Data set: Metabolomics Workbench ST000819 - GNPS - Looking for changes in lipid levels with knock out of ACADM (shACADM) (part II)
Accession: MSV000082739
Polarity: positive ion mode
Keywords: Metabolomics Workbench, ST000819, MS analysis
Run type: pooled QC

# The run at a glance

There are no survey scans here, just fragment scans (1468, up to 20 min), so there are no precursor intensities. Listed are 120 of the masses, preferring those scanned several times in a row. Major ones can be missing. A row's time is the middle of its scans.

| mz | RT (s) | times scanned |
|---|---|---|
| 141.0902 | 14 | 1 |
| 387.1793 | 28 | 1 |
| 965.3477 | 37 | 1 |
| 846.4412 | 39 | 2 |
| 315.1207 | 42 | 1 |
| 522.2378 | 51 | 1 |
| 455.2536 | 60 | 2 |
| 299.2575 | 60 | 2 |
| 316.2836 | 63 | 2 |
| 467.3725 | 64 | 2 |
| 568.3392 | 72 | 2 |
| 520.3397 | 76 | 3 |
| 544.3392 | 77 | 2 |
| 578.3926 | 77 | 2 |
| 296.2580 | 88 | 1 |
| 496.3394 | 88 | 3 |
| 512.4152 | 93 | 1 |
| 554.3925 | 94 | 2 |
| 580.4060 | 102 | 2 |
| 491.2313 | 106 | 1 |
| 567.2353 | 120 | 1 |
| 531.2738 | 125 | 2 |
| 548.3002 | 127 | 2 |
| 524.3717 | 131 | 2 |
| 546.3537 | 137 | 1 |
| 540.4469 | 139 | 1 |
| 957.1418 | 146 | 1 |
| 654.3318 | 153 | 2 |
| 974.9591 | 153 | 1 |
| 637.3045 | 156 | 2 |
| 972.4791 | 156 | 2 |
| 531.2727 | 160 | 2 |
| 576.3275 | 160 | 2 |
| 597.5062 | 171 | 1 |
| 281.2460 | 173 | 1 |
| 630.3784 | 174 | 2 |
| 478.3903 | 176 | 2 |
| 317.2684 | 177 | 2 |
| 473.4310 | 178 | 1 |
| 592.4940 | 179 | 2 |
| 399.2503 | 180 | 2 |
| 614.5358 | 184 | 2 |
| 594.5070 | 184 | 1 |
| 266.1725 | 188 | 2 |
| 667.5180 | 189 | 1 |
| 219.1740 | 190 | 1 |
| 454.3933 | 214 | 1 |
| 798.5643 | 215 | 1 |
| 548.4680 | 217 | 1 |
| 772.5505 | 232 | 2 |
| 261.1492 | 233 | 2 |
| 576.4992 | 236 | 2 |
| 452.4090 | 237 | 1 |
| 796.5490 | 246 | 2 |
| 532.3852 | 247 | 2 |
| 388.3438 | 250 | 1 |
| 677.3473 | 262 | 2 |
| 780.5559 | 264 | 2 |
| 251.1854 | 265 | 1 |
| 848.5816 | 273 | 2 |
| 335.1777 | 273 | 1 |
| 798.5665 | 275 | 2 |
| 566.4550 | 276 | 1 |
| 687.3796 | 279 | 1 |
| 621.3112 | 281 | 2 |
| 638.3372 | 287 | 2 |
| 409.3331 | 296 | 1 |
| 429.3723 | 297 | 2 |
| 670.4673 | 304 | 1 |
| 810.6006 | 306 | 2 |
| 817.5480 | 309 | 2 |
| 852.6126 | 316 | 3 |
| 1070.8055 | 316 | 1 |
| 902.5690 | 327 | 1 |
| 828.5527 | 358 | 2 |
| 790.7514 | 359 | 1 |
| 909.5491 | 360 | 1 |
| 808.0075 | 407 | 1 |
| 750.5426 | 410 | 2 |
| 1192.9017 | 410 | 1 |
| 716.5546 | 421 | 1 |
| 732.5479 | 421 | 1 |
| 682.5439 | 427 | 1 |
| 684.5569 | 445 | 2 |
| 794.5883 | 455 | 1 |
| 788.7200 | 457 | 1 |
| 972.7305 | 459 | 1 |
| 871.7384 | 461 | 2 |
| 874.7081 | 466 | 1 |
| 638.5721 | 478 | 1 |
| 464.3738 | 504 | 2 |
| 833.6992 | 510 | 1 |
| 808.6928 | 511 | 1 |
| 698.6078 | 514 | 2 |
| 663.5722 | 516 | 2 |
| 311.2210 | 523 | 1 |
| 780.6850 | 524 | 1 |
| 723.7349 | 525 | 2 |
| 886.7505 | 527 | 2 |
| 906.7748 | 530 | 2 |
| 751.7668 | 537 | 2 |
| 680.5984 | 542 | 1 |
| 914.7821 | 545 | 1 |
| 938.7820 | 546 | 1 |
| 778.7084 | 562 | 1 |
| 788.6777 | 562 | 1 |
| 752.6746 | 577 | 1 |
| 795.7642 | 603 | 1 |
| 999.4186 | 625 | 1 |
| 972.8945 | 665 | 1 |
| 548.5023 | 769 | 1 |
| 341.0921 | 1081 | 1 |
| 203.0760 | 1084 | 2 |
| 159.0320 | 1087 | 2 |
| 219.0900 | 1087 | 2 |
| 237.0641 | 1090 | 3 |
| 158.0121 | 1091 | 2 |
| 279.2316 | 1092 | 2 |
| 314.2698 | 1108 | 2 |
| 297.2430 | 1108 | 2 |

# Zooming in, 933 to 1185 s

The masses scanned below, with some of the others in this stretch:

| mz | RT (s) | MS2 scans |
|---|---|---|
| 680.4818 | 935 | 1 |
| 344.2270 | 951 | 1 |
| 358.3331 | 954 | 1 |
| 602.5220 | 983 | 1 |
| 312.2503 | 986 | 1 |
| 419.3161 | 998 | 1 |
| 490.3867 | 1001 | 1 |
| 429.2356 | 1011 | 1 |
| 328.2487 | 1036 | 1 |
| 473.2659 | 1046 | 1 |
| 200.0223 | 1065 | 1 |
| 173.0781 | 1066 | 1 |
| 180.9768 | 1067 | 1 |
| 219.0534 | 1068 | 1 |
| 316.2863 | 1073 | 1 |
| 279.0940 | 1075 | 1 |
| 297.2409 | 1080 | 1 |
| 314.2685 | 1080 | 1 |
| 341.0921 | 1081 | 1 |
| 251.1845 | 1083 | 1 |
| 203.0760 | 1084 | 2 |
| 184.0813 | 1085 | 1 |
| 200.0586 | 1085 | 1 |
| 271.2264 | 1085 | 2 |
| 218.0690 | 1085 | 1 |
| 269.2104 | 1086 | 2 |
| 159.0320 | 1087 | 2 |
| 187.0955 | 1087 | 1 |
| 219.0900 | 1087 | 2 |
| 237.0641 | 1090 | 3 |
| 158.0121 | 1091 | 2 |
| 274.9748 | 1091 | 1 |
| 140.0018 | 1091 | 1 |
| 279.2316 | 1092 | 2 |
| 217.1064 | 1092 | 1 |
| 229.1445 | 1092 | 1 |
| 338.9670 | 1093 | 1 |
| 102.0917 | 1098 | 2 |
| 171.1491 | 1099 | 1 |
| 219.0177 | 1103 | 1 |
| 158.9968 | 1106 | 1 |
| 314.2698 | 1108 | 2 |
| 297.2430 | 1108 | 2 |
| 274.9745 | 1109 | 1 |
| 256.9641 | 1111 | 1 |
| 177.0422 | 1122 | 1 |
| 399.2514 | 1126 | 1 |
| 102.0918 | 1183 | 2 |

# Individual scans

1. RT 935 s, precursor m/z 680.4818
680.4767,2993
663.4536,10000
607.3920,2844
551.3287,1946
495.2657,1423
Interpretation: Likely Tris(2,4-di-tert-butylphenyl)phosphate, CC(C)(C)c1ccc(OP(=O)(Oc2ccc(C(C)(C)C)cc2C(C)(C)C)Oc2ccc(C(C)(C)C)cc2C(C)(C)C)c(C(C)(C)C)c1 (C42H63O4P, [M+NH4]+). Class: Organic phosphoric acids and derivatives.
Ranked candidates for C42H63O4P [M+NH4]+: Tris(2,4-di-tert-butylphenyl)phosphate, CC(C)(C)c1ccc(OP(=O)(Oc2ccc(C(C)(C)C)cc2C(C)(C)C)Oc2ccc(C(C)(C)C)cc2C(C)(C)C)c(C(C)(C)C)c1, p=73%; something else, p=27%
Peak formulas, by exact mass: 680.4767 precursor; 663.4536 C42H64O4P+ (NH3 lost); 607.3920 C38H56O4P+ (C4H11N lost); 551.3287 C34H48O4P+; 495.2657 C30H40O4P+

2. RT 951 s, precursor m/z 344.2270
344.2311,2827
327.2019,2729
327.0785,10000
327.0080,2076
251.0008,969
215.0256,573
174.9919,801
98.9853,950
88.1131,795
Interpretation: Ion formula probably C14H34NO8+. This spectrum alone may not be enough to confirm it. Much of the strong signal is not assigned to this ion.

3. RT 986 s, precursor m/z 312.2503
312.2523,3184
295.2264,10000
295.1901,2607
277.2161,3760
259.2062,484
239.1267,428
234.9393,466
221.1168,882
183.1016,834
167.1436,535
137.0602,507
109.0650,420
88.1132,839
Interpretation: Ion formula probably C18H34NO3+.
Peak formulas, by exact mass: 312.2523 precursor; 295.2264 C18H31O3+ (NH3 lost); 277.2161 C18H29O2+ (H2O + NH3 lost); 259.2062 C18H27O+ (2 H2O + NH3 lost); 183.1016 C10H15O3+; 167.1436 C11H19O+; 137.0602 C8H9O2+; 109.0650 C7H9O+; 88.1132 C5H14N+

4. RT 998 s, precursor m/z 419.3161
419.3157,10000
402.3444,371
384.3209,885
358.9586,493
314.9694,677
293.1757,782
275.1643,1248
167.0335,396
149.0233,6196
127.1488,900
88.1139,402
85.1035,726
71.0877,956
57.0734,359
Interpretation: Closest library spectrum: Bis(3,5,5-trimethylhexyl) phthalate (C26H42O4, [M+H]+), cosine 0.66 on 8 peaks; too weak to name it. Ranked ion formulas (unconfirmed): C26H43O4+ 0.53. Top candidate: [M+H]+ of C26H42O4. Under C26H43O4+: assigned product ions: 293.1757 C17H25O4+, 275.1643 C17H23O3+, 167.0335 C8H7O4+, 149.0233 C8H5O3+, 127.1488 C9H19+.

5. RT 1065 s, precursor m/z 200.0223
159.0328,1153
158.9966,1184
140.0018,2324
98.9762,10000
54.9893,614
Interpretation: Probably not a sample metabolite as such: calcium adduct ion, CaC6H10NO4+.

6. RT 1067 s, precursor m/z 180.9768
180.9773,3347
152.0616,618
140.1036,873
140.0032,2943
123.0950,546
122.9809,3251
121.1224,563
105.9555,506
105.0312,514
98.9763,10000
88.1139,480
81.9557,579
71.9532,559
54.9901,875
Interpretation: Likely inorganic or metal-containing ion.

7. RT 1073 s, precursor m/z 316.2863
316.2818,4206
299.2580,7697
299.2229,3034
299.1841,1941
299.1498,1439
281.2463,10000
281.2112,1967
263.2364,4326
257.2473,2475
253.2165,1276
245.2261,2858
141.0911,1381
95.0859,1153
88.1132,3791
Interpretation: Low-mass fragments fit 95.0859 C7H11+, 88.1132 C5H14N+.

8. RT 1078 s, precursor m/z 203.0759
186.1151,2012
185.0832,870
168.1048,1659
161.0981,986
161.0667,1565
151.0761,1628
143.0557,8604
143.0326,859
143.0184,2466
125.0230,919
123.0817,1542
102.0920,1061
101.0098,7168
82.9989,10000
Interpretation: Losses from the precursor: C2H2O to 161.0667, C2H4O2 to 143.0557. Low-mass fragments fit 123.0817 C8H11O+.

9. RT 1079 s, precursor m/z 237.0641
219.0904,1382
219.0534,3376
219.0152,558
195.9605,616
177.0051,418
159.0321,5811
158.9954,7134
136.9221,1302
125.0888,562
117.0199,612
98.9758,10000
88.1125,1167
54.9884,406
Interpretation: Losses from the precursor: H2O to 219.0534. Low-mass fragments fit 88.1125 C5H14N+.

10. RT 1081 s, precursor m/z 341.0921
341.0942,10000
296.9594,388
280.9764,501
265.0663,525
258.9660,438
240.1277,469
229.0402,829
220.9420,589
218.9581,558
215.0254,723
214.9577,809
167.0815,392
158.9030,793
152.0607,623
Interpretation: Ion formula probably C19H18O4P+.

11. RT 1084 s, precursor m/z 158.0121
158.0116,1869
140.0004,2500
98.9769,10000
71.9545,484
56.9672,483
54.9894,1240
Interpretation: Likely inorganic or metal-containing ion.

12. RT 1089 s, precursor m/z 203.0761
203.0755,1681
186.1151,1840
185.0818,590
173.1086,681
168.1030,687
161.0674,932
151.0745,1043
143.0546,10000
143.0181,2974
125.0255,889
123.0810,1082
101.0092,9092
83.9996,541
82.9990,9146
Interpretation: Losses from the precursor: C2H4O2 to 143.0546. Low-mass fragments fit 123.0810 C8H11O+.

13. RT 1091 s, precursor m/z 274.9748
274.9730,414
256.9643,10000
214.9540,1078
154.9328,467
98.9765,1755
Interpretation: Likely inorganic or metal-containing ion.

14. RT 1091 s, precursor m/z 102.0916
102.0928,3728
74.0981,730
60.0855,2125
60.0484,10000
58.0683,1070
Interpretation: Ion formula probably C5H12NO+.

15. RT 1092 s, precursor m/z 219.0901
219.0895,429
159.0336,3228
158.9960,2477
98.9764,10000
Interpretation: Likely metal adduct ion.

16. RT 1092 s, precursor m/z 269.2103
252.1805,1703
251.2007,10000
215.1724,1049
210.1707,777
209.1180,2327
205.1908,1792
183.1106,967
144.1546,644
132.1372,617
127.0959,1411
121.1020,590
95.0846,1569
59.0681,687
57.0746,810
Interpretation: Ranked ion formulas (unconfirmed): C16H29O3+ 0.62. Top candidate: [M+H]+ of C16H28O3. Under C16H29O3+: fragments: 251.2007 C16H27O2+, 121.1020 C9H13+. Losses from the precursor: H2O to 251.2007.

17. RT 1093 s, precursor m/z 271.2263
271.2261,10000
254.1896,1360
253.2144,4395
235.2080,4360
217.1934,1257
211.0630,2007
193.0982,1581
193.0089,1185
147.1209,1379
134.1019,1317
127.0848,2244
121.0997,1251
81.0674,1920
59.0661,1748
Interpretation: Ion formula probably C16H31O3+.

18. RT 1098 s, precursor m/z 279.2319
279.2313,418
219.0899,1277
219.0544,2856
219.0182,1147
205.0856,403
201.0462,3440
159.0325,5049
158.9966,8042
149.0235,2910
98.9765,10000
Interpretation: Ion formula probably C18H31O2+. Another ion of the same compound would help confirm this. Much of the strong signal is not assigned to this ion.

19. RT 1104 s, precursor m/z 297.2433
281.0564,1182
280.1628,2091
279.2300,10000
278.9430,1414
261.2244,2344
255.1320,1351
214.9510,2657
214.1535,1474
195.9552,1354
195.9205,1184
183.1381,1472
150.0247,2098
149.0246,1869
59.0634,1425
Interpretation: Unassigned.

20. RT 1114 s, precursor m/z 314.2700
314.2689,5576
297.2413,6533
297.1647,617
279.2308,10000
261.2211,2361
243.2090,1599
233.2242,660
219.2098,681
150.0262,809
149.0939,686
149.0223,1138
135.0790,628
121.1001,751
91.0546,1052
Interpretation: Low-mass fragments fit 91.0546 C7H7+.

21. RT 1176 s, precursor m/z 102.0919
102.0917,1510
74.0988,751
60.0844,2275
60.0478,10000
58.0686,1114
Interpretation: Ion formula probably C5H12NO+.

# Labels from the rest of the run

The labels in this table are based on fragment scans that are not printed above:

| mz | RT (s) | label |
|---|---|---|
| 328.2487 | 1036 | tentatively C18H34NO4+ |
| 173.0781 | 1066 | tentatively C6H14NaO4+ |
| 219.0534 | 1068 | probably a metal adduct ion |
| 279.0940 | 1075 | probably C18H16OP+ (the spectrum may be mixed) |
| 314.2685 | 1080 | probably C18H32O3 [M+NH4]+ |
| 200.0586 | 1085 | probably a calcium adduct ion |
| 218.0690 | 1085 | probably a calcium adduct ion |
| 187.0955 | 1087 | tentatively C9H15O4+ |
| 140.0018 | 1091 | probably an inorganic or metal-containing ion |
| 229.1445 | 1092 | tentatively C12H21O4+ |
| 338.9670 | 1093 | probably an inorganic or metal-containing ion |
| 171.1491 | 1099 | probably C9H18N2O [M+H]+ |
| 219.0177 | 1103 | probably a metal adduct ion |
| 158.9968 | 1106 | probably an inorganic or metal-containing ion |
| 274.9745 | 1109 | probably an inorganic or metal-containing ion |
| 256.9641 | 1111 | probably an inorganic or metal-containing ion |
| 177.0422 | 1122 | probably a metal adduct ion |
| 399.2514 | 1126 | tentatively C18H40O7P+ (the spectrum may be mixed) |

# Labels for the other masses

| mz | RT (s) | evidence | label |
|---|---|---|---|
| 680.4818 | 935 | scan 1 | likely Tris(2,4-di-tert-butylphenyl)phosphate, C42H63O4P [M+NH4]+, usually a lab contaminant |
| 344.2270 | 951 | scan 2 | tentatively C14H34NO8+ (the spectrum may be mixed) |
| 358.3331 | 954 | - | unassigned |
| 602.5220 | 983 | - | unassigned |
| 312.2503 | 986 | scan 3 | tentatively C18H34NO3+ |
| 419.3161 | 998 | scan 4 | unassigned |
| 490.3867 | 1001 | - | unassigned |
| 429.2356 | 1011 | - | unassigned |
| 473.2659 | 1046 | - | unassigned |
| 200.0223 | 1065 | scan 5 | probably a calcium adduct ion |
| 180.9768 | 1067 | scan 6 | probably an inorganic or metal-containing ion |
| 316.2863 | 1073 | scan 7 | unassigned |
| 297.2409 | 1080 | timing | probably [M+H]+ of the molecule that gives 314.2685 (C18H32O3) |
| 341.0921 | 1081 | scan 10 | tentatively C19H18O4P+ |
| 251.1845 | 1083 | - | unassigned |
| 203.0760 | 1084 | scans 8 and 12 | unassigned |
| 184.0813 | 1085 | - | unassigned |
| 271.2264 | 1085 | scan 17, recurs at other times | tentatively C16H31O3+ (perhaps background, or a peak's tail) |
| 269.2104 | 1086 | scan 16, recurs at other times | unassigned (perhaps background, or a peak's tail) |
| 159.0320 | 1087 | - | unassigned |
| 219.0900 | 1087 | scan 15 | probably a metal adduct ion |
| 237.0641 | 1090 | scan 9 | unassigned |
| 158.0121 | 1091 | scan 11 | probably an inorganic or metal-containing ion |
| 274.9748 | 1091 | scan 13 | probably an inorganic or metal-containing ion |
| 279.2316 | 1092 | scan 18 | tentatively C18H31O2+ (the spectrum may be mixed) |
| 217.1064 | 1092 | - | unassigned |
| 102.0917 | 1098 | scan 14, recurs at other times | tentatively C5H12NO+ (perhaps background, or a peak's tail) |
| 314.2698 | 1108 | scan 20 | unassigned |
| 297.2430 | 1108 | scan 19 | unassigned |
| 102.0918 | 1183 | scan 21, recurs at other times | tentatively C5H12NO+ (perhaps background, or a peak's tail) |

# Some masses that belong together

- At 1080 s, 2 masses probably come from one molecule, C18H32O3: 314.2685 [M+NH4]+ and 297.2409 [M+H]+.